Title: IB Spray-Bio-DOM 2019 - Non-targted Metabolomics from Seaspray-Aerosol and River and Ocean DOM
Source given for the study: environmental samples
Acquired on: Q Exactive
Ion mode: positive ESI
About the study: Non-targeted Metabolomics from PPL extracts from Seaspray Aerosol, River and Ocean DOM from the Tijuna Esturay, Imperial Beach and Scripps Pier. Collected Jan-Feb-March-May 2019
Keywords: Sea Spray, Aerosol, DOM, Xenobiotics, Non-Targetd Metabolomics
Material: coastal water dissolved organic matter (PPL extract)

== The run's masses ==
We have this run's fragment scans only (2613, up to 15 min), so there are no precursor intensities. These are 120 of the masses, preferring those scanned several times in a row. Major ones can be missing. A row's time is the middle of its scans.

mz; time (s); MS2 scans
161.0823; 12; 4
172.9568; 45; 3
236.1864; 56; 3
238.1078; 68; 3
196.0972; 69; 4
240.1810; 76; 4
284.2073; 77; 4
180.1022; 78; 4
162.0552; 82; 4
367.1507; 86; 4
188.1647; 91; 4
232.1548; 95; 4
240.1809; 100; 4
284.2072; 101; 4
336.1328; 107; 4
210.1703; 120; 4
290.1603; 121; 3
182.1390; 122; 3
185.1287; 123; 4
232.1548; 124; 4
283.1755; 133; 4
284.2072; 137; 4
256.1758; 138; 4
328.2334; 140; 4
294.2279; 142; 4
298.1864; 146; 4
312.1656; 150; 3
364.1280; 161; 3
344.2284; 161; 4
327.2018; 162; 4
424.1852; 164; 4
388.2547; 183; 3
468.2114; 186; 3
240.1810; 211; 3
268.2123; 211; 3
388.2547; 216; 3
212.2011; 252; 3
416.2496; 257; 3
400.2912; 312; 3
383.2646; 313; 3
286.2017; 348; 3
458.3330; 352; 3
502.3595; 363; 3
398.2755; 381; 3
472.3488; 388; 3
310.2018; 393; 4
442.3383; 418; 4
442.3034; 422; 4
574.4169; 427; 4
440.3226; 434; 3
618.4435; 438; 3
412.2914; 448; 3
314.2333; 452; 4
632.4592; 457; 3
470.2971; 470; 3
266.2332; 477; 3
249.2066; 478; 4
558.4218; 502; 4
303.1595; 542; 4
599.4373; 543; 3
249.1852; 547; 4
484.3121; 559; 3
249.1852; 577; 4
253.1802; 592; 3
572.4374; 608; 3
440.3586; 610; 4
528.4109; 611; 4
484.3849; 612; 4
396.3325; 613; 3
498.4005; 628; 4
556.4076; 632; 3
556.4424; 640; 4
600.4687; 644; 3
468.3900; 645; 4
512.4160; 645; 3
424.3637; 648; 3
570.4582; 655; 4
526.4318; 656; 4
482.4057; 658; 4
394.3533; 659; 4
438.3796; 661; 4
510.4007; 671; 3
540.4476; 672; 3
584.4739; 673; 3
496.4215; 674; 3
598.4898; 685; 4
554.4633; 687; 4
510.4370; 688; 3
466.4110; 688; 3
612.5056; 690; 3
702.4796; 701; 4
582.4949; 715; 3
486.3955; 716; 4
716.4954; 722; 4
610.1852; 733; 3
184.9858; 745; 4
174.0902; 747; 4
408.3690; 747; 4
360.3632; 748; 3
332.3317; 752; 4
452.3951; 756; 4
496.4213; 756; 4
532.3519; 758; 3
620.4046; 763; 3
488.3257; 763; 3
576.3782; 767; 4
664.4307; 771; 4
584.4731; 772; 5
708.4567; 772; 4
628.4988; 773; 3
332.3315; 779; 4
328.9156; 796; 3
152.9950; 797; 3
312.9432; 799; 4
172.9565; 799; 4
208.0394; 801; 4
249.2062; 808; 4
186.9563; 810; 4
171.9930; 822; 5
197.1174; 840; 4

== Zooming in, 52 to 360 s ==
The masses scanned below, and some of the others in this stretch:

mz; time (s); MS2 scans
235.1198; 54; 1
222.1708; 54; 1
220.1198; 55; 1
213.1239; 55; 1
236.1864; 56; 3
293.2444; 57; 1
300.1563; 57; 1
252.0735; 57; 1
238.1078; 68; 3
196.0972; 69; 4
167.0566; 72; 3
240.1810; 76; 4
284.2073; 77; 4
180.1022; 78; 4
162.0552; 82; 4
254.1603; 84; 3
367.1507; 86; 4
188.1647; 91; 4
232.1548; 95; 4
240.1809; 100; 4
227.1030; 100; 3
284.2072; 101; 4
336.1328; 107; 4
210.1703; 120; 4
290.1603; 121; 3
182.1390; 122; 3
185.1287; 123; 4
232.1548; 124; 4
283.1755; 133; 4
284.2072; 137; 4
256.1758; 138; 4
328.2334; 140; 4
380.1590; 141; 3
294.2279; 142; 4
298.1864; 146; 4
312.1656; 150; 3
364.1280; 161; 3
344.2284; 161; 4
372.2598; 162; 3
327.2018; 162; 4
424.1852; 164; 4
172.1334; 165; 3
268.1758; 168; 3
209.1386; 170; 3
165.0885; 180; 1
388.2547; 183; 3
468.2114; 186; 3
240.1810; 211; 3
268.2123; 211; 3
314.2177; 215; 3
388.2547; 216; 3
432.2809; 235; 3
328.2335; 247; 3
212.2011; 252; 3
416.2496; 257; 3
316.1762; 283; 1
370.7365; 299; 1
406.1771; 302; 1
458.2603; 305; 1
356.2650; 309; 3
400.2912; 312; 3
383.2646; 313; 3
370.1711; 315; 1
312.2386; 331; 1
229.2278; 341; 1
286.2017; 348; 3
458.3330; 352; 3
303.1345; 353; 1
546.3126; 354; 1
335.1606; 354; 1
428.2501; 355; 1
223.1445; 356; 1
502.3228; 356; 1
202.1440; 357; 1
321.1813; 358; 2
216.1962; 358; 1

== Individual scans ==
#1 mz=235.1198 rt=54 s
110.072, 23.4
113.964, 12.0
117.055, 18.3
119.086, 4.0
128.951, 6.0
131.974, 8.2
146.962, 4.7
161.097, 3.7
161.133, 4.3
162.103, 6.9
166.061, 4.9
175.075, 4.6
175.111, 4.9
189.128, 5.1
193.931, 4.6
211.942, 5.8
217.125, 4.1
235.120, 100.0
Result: Ion formula probably C11H15N4O2+. The call may need more than this one scan.

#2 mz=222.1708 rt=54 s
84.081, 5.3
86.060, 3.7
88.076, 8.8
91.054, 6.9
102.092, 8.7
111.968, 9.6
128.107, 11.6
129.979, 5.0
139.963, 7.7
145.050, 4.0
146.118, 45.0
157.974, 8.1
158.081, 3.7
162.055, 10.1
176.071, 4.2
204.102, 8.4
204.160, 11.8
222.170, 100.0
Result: Ion formula probably C10H24NO4+. The call may need more than this one scan. Confidence 0.66.
Assigned peaks:
  222.170: C10H24NO4+ (precursor)
  204.160: C10H22NO3+ loss of H2O
  146.118: C7H16NO2+ loss of C3H8O2
  128.107: C7H14NO+
  102.092: C5H12NO+
  91.054: C7H7+
  88.076: C4H10NO+
  86.060: C4H8NO+
  84.081: C5H10N+

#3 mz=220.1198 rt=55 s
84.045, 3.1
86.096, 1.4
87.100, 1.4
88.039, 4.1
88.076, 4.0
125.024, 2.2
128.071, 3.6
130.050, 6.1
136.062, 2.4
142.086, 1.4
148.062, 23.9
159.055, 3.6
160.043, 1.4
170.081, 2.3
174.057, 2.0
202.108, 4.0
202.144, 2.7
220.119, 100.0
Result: Tentatively Zeatin, CC(=CCNc1nc[nH]c2ncnc1-2)CO or a related isomer (C10H13N5O, [M+H]+). Confidence 0.68.
Structure candidates for C10H13N5O [M+H]+, most likely first:
  Zeatin, CC(=CCNc1nc[nH]c2ncnc1-2)CO: 25%
  not listed: 75%
Assigned peaks:
  220.119: C10H14N5O+ (precursor)
  202.108: C10H12N5+ loss of H2O
  159.055: C9H7N2O+ loss of CH7N3
  148.062: C6H6N5+ loss of C4H8O
  136.062: C5H6N5+ loss of C5H8O
  88.076: C4H10NO+
  84.045: C4H6NO+

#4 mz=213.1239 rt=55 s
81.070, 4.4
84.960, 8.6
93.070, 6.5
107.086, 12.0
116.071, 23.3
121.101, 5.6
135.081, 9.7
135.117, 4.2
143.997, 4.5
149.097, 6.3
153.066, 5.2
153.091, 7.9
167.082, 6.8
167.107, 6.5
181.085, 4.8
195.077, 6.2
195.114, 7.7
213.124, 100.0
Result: Ion formula probably C10H17N2O3+. A better scan would help confirm this. Confidence 0.89.
Assigned peaks:
  213.124: C10H17N2O3+ (precursor)
  195.114: C10H15N2O2+ loss of H2O
  167.082: C8H11N2O2+ loss of C2H6O
  153.091: C9H13O2+ loss of CH4N2O
  153.066: C7H9N2O2+ loss of C3H8O
  135.081: C9H11O+ loss of CH6N2O2
  121.101: C9H13+ loss of CH4N2O3
  116.071: C5H10NO2+ loss of C5H7NO
  107.086: C8H11+
  93.070: C7H9+
  81.070: C6H9+

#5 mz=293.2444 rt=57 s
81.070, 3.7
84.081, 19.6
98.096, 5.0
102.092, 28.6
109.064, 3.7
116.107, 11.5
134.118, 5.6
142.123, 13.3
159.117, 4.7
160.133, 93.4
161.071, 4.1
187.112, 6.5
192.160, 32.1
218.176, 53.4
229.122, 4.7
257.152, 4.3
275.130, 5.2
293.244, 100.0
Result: Likely Edetol, CC(O)CN(CCN(CC(C)O)CC(C)O)CC(C)O (C14H32N2O4, [M+H]+). Confidence 0.70. Likely class: Organonitrogen compounds.
Structure candidates for C14H32N2O4 [M+H]+, most likely first:
  Edetol, CC(O)CN(CCN(CC(C)O)CC(C)O)CC(C)O: 70%
  CCC(O)N(CCN(C(O)CC)C(O)CC)C(O)CC: 4%
  not listed: 26%
Assigned peaks:
  293.244: C14H33N2O4+ (precursor)
  218.176: C11H24NO3+ loss of C3H9NO
  192.160: C9H22NO3+
  160.133: C8H18NO2+ (piece *CCN(CC(C)O)CC(C)O)
  159.117: C12H15+
  142.123: C8H16NO+
  134.118: C6H16NO2+ (piece *N(CC(C)O)CC(C)O)
  116.107: C6H14NO+
  109.064: C7H9O+
  102.092: C5H12NO+
  98.096: C6H12N+
  84.081: C5H10N+
  81.070: C6H9+

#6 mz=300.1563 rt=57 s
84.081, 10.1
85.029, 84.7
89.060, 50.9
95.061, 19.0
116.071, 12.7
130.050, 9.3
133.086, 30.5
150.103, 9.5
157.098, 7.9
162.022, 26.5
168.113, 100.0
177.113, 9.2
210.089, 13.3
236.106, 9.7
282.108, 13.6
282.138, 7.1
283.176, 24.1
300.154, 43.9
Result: Ranked ion formulas (unconfirmed): C13H22N3O5+, score 0.53. The first would be C13H21N3O5 as [M+H]+. If C13H22N3O5+: fragment formulas: 177.113 C8H17O4+, 168.113 C8H14N3O+, 157.098 C7H13N2O2+, 150.103 C8H12N3+, 130.050 C5H8NO3+, 116.071 C5H10NO2+, 95.061 C5H7N2+, 89.060 C4H9O2+, 85.029 C4H5O2+, 84.081 C5H10N+. Neutral losses: C5H8O4 to 168.113.

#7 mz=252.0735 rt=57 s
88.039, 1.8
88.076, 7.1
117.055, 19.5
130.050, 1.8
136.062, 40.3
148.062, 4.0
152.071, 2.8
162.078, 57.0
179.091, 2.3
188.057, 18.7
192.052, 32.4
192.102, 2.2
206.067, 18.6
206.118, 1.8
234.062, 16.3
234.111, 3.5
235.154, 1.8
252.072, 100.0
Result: Likely 2-(9H-purin-6-ylamino)butanedioic acid, O=C(O)CC(Nc1ncnc2[nH]cnc12)C(=O)O (C9H9N5O4, [M+H]+). Confidence 0.72. Likely class: Carboxylic acids and derivatives.
Structure candidates for C9H9N5O4 [M+H]+, most likely first:
  2-(9H-purin-6-ylamino)butanedioic acid, O=C(O)CC(Nc1ncnc2[nH]cnc12)C(=O)O: 72%
  not listed: 28%
Assigned peaks:
  252.072: C9H10N5O4+ (precursor)
  234.062: C9H8N5O3+ loss of H2O
  206.067: C8H8N5O2+ loss of CH2O2
  192.052: C7H6N5O2+ (piece *C(Nc1ncnc2[nH]cnc12)C(=O)O)
  188.057: C8H6N5O+ loss of CH2O2 + H2O
  162.078: C7H8N5+ loss of C2H2O4
  136.062: C5H6N5+ protonated adenine

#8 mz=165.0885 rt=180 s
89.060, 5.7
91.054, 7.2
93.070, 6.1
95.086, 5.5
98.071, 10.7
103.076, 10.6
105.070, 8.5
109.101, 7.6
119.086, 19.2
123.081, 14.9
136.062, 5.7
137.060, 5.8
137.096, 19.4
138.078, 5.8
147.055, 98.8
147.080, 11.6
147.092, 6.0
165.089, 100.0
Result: Small ions: 138.078 C5H8N5+, 136.062 C5H6N5+, 123.081 C8H11O+, 109.101 C8H13+, 103.076 C5H11O2+, 98.071 C4H8N3+, 95.086 C7H11+, 93.070 C7H9+, 91.054 C7H7+, 89.060 C4H9O2+.

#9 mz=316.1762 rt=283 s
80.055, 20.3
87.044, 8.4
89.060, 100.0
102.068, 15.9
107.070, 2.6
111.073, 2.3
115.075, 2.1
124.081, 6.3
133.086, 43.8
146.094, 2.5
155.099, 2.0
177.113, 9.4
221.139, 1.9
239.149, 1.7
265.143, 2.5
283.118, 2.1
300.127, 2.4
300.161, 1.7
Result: Ion formula probably C15H26NO6+. Confidence 0.62.
Assigned peaks:
  177.113: C8H17O4+
  89.060: C4H9O2+
  87.044: C4H7O2+

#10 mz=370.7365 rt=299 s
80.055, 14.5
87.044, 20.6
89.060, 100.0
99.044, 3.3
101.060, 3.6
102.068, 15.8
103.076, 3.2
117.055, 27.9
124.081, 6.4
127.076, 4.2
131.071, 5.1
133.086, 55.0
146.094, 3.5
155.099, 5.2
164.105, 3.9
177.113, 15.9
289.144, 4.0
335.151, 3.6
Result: Small ions: 131.071 C6H11O3+, 117.055 C5H9O3+, 89.060 C4H9O2+, 87.044 C4H7O2+. Commonly read as 89.060 (polyethylene glycol unit), though other structures fit.

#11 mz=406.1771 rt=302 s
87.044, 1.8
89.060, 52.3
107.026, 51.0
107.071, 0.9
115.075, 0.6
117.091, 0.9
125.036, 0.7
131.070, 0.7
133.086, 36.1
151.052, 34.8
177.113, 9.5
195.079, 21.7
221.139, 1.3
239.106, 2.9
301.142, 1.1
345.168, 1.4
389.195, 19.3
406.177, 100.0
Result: Small ions: 89.060 C4H9O2+. Commonly read as 89.060 (polyethylene glycol unit), though other structures fit.

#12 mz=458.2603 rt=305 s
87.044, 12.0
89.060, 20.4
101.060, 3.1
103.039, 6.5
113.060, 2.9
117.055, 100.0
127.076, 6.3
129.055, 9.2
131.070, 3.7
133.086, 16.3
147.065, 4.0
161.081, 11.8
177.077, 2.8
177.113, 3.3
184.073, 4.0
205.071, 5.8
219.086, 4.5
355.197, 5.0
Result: Tentatively COC(=O)CCOCCOCCOCCOCCOCCOCCOCC(=O)OC or a related isomer (C19H36O11, [M+NH4]+). Confidence 0.50. Likely class: Carboxylic acids and derivatives.
Structure candidates, most likely first:
  COC(=O)CCOCCOCCOCCOCCOCCOCCOCC(=O)OC as [M+NH4]+: 34%
  NOCCOCCOCCOCCOCCOCCOCCOCCOCCC(=O)O as [M+H]+: 16%
  COC(=O)CCOCCOCCOCCOCCOCCOCCOCCC(=O)O as [M+NH4]+: 3%
  not listed: 47%
Assigned peaks:
  355.197: C15H31O9+
  219.086: C9H15O6+
  205.071: C8H13O6+
  161.081: C7H13O4+
  147.065: C6H11O4+
  129.055: C6H9O3+
  127.076: C7H11O2+
  117.055: C5H9O3+
  103.039: C4H7O3+
  89.060: C4H9O2+
  87.044: C4H7O2+

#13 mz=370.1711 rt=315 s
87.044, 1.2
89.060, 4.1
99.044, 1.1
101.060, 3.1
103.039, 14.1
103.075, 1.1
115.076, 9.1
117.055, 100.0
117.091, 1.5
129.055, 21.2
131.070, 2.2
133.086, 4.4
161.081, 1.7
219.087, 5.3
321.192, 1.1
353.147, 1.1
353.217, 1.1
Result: Likely formula C14H24O10 ([M+NH4]+, ion C14H28NO10+). Confidence 0.96. Likely class: Carboxylic acids and derivatives.
Assigned peaks:
  219.087: C9H15O6+
  129.055: C6H9O3+
  117.055: C5H9O3+
  115.076: C6H11O2+
  103.039: C4H7O3+
  89.060: C4H9O2+

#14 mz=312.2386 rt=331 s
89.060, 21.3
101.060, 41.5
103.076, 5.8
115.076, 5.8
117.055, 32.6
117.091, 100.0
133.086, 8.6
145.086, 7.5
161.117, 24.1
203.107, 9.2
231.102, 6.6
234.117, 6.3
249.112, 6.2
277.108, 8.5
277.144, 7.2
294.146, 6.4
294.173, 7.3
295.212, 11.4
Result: Likely formula C14H30O6 ([M+NH4]+, ion C14H34NO6+). Confidence 0.98. Likely class: Organooxygen compounds.
Structure candidates for C14H30O6 [M+NH4]+, most likely first:
  3,6,9,12,15,18-Hexaoxaicosane, CCOCCOCCOCCOCCOCCOCC: 18%
  not listed: 82%
Assigned peaks:
  295.212: C14H31O6+ loss of NH3
  161.117: C8H17O3+
  145.086: C7H13O3+
  117.091: C6H13O2+
  117.055: C5H9O3+
  115.076: C6H11O2+
  103.076: C5H11O2+
  101.060: C5H9O2+
  89.060: C4H9O2+

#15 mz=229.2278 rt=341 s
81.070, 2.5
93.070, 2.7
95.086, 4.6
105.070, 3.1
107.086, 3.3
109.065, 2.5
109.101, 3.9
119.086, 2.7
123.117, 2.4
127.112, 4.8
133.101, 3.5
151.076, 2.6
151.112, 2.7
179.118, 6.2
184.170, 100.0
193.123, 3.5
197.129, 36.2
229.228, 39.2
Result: Likely formula C13H28N2O ([M+H]+, ion C13H29N2O+). Confidence 0.96.
Structure candidates for C13H28N2O [M+H]+, most likely first:
  N-[3-(dimethylamino)propyl]octanamide, CCCCCCCC(=O)NCCCN(C)C: 50%
  not listed: 50%
Assigned peaks:
  229.228: C13H29N2O+ (precursor)
  184.170: C11H22NO+ loss of C2H7N
  127.112: C8H15O+
  95.086: C7H11+

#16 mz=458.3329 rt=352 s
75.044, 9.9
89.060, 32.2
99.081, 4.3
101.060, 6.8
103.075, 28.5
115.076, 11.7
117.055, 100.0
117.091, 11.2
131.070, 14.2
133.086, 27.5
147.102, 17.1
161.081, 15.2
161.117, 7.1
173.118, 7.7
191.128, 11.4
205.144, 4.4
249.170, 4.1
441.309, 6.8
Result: Likely formula C21H44O9 ([M+NH4]+, ion C21H48NO9+). Confidence 0.98.
Assigned peaks:
  249.170: C12H25O5+
  205.144: C10H21O4+
  191.128: C9H19O4+
  173.118: C9H17O3+
  161.117: C8H17O3+
  161.081: C7H13O4+
  147.102: C7H15O3+
  131.070: C6H11O3+
  117.091: C6H13O2+
  117.055: C5H9O3+
  115.076: C6H11O2+
  103.075: C5H11O2+
  101.060: C5H9O2+
  99.081: C6H11O+
  89.060: C4H9O2+
  75.044: C3H7O2+

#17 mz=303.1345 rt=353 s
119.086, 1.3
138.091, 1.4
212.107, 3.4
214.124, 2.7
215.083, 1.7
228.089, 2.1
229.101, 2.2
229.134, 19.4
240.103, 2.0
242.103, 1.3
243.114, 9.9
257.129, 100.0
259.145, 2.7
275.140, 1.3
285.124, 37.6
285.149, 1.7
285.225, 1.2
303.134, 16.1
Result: Ion formula C16H19N2O4+; adduct and structure open. Confidence 1.00.
Assigned peaks:
  303.134: C16H19N2O4+ (precursor)
  285.124: C16H17N2O3+ loss of H2O
  257.129: C15H17N2O2+ loss of CH2O2
  243.114: C14H15N2O2+ loss of C2H4O2
  229.134: C14H17N2O+ loss of C2H2O3

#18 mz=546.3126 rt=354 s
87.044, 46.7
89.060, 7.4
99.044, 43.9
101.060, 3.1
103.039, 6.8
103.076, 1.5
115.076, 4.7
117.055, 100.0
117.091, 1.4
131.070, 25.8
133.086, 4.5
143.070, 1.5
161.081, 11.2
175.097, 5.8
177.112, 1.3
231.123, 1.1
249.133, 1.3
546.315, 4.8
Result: Likely formula C23H44O13 ([M+NH4]+, ion C23H48NO13+). Confidence 0.99.
Structure candidates for C23H44O13 [M+NH4]+, most likely first:
  COC(=O)CCOCCOCCOCCOCCOCCOCCOCCOCCOCCC(=O)O: 18%
  COC(=O)CCOCCOCCOCCOCCOCCOCCOCCOCCOCC(=O)OC: 6%
  not listed: 76%
Assigned peaks:
  546.315: C23H48NO13+ (precursor)
  175.097: C8H15O4+
  161.081: C7H13O4+
  131.070: C6H11O3+
  117.055: C5H9O3+
  115.076: C6H11O2+
  103.039: C4H7O3+
  99.044: C5H7O2+
  89.060: C4H9O2+
  87.044: C4H7O2+

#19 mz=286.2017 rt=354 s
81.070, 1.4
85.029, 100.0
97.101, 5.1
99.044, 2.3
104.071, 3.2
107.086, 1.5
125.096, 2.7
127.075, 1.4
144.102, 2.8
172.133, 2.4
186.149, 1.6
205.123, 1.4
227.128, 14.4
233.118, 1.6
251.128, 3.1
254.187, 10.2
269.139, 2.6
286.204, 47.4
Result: acylcarnitine; CAR 8:1; C15H27NO4; [M+H]+.
Assigned peaks:
  286.204: C15H28NO4+ (precursor)
  227.128: C12H19O4+ loss of C3H9N
  97.101: C7H13+
  85.029: C4H5O2+

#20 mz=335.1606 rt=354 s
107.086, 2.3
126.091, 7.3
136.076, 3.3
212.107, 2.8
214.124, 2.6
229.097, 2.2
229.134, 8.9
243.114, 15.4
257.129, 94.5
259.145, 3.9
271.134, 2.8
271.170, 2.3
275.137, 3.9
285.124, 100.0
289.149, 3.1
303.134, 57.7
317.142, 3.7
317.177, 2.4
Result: Likely formula C17H22N2O5 ([M+H]+, ion C17H23N2O5+). Confidence 0.92.
Assigned peaks:
  303.134: C16H19N2O4+ loss of CH4O
  285.124: C16H17N2O3+
  257.129: C15H17N2O2+ loss of C2H6O3
  243.114: C14H15N2O2+ loss of C3H8O3
  229.134: C14H17N2O+
  126.091: C7H12NO+

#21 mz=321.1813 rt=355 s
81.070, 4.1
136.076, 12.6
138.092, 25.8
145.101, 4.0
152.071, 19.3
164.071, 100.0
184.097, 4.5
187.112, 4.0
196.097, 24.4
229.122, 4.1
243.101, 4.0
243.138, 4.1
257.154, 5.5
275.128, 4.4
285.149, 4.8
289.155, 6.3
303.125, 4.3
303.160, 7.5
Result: Ion formula probably C17H25N2O4+. Confidence 0.60.
Assigned peaks:
  289.155: C16H21N2O3+ loss of CH4O
  275.128: C16H19O4+ loss of CH6N2
  243.138: C16H19O2+ loss of CH6N2O2
  243.101: C15H15O3+
  229.122: C15H17O2+ loss of C2H8N2O2
  196.097: C10H14NO3+
  184.097: C9H14NO3+
  164.071: C9H10NO2+
  152.071: C8H10NO2+
  138.092: C8H12NO+
  136.076: C8H10NO+
  81.070: C6H9+

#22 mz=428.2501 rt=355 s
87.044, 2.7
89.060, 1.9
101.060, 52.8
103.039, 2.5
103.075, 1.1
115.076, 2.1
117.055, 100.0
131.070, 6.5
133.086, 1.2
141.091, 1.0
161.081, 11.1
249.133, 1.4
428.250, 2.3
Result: Likely formula C18H34O10 ([M+NH4]+, ion C18H38NO10+). Confidence 0.94.
Structure candidates for C18H34O10 [M+NH4]+, most likely first:
  COC(=O)COCCOCCOCCOCCOCCOCCOCC(C)=O (in silico): 7%
  CCOC(=O)CCOCCOCCOCCOCCOCCOCC(=O)OC: 6%
  not listed: 87%
Assigned peaks:
  428.250: C18H38NO10+ (precursor)
  161.081: C7H13O4+
  131.070: C6H11O3+
  117.055: C5H9O3+
  101.060: C5H9O2+

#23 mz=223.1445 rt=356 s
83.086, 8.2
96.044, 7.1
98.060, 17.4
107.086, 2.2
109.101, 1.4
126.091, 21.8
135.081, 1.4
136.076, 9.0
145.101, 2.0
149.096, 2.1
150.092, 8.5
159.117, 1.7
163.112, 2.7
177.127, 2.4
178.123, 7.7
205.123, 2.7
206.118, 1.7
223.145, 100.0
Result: Ion formula C12H19N2O2+; adduct and structure open. Confidence 0.98.
Assigned peaks:
  223.145: C12H19N2O2+ (precursor)
  206.118: C12H16NO2+ loss of NH3
  178.123: C11H16NO+ loss of CH3NO
  163.112: C11H15O+ loss of CH4N2O
  150.092: C9H12NO+ loss of C3H7NO
  149.096: C10H13O+ loss of C2H6N2O
  145.101: C11H13+ loss of CH6N2O2
  136.076: C8H10NO+ loss of C4H9NO
  135.081: C9H11O+ loss of C3H8N2O
  126.091: C7H12NO+ loss of C5H7NO
  109.101: C8H13+
  107.086: C8H11+
  98.060: C5H8NO+
  96.044: C5H6NO+
  83.086: C6H11+

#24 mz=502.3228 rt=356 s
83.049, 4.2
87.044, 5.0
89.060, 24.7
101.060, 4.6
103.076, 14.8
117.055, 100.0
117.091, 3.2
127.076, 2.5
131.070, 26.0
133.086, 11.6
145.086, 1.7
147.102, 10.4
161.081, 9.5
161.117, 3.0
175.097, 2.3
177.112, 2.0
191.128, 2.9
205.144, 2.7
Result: Likely formula C22H44O11 ([M+NH4]+, ion C22H48NO11+). Confidence 0.99.
Structure candidates for C22H44O11 [M+NH4]+, most likely first:
  COC(=O)COCCOCCOCCOCCOCCOCCOCCOCCOC(C)C: 23%
  CCOCCOCCOCCOCCOCCOCCOCCOCCOCCC(=O)OC: 18%
  CCOC(=O)CCOCCOCCOCCOCCOCCOCCOCCOCCOC: 9%
  not listed: 50%
Assigned peaks:
  161.081: C7H13O4+
  147.102: C7H15O3+
  131.070: C6H11O3+
  117.055: C5H9O3+
  103.076: C5H11O2+
  101.060: C5H9O2+
  89.060: C4H9O2+
  87.044: C4H7O2+
  83.049: C5H7O+

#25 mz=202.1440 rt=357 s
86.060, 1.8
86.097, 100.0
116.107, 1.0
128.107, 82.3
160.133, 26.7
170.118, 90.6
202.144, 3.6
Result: Ion formula C10H20NO3+; adduct and structure open. Confidence 1.00.
Assigned peaks:
  202.144: C10H20NO3+ (precursor)
  170.118: C9H16NO2+ loss of CH4O
  160.133: C8H18NO2+ loss of C2H2O
  128.107: C7H14NO+ loss of C3H6O2
  86.097: C5H12N+

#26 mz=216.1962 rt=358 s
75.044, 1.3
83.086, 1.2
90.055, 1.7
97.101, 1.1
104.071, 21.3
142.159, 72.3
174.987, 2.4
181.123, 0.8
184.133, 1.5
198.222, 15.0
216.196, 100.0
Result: Likely formula C12H25NO2 ([M+H]+, ion C12H26NO2+). Confidence 0.97. Likely class: Carboxylic acids and derivatives.
Assigned peaks:
  216.196: C12H26NO2+ (precursor)
  142.159: C9H20N+ loss of C3H6O2
  104.071: C4H10NO2+

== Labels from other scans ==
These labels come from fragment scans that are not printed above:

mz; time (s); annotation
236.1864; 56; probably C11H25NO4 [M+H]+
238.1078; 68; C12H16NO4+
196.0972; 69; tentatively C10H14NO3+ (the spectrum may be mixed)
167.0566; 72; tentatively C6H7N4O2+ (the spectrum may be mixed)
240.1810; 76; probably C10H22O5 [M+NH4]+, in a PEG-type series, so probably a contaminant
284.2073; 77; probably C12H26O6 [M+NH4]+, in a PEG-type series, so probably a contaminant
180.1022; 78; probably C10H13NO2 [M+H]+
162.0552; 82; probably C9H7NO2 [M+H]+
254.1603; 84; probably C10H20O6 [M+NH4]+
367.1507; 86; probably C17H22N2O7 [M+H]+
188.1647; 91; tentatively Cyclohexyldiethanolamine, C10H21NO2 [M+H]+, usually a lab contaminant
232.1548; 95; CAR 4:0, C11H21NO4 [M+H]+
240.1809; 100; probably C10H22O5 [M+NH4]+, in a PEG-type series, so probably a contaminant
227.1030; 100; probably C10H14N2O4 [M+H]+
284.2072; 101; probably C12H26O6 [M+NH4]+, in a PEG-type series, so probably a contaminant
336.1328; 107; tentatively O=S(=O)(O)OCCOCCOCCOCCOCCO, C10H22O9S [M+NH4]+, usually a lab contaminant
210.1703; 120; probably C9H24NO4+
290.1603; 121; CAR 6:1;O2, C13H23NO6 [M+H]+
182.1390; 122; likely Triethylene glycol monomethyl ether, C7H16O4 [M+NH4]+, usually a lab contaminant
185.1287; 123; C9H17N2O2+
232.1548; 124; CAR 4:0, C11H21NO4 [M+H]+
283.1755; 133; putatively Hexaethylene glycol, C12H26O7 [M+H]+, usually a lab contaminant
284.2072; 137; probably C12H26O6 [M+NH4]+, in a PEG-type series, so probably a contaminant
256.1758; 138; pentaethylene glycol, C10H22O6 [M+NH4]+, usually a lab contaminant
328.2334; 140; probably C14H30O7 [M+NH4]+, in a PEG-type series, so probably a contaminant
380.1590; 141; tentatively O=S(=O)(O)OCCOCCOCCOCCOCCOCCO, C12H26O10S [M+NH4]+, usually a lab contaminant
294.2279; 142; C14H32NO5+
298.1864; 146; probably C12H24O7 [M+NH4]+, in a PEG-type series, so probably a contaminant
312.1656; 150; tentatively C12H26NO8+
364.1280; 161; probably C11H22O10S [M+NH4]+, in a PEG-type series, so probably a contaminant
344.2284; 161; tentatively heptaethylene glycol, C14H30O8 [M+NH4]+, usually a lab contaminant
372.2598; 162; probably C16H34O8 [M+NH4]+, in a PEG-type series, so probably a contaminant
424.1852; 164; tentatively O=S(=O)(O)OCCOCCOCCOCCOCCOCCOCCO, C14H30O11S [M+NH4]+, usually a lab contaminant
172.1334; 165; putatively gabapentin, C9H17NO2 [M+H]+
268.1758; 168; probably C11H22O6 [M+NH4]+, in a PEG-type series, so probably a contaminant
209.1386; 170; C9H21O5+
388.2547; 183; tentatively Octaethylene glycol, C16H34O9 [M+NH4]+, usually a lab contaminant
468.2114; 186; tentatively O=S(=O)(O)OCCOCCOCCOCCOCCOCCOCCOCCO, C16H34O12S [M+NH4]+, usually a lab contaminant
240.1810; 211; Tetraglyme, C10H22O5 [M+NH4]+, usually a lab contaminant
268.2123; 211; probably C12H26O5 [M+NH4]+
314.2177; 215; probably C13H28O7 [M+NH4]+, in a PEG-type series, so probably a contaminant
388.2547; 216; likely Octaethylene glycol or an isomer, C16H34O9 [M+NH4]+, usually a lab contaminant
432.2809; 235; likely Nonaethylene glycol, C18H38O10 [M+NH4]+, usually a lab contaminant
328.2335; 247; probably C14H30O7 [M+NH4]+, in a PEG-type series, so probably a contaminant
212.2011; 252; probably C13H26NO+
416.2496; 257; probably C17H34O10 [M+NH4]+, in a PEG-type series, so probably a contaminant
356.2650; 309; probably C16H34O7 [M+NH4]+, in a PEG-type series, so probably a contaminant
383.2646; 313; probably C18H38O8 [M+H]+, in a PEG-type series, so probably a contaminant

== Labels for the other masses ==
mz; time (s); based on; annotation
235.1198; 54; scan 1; tentatively C11H15N4O2+
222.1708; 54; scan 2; tentatively C10H24NO4+
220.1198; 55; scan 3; tentatively Zeatin or an isomer, C10H13N5O [M+H]+
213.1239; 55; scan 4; tentatively C10H17N2O3+
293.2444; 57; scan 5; likely Edetol, C14H32N2O4 [M+H]+, usually a lab contaminant
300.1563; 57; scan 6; unlabelled
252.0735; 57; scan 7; likely 2-(9H-purin-6-ylamino)butanedioic acid, C9H9N5O4 [M+H]+
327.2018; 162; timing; probably [M+H]+ of the molecule that gives 344.2284 (tentatively heptaethylene glycol), usually a lab contaminant
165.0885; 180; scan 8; unlabelled
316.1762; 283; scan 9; tentatively C15H26NO6+
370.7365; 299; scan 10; unlabelled
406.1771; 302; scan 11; unlabelled
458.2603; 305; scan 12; tentatively COC(=O)CCOCCOCCOCCOCCOCCOCCOCC(=O)OC or an isomer, C19H36O11 [M+NH4]+, usually a lab contaminant
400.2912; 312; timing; probably [M+NH4]+ of the molecule that gives 383.2646 (C18H38O8), in a PEG-type series, so probably a contaminant
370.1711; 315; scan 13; probably C14H24O10 [M+NH4]+
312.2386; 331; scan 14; probably C14H30O6 [M+NH4]+, in a PEG-type series, so probably a contaminant
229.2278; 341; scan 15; probably C13H28N2O [M+H]+
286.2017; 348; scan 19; CAR 8:1, C15H27NO4 [M+H]+
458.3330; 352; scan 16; probably C21H44O9 [M+NH4]+, in a PEG-type series, so probably a contaminant
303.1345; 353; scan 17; C16H19N2O4+
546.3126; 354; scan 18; probably C23H44O13 [M+NH4]+, in a PEG-type series, so probably a contaminant
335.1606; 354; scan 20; probably C17H22N2O5 [M+H]+
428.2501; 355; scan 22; probably C18H34O10 [M+NH4]+, in a PEG-type series, so probably a contaminant
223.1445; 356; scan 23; C12H19N2O2+
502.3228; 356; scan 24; probably C22H44O11 [M+NH4]+, in a PEG-type series, so probably a contaminant
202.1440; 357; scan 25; C10H20NO3+
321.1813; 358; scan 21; tentatively C17H25N2O4+
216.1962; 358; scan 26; probably C12H25NO2 [M+H]+

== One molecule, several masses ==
- At 161 s, 2 masses probably come from one molecule, tentatively heptaethylene glycol (C14H30O8), usually a lab contaminant: 344.2284 [M+NH4]+ and 327.2018 [M+H]+.
- At 313 s, 2 masses probably come from one molecule, C18H38O8, in a PEG-type series, so probably a contaminant: 383.2646 [M+H]+ and 400.2912 [M+NH4]+.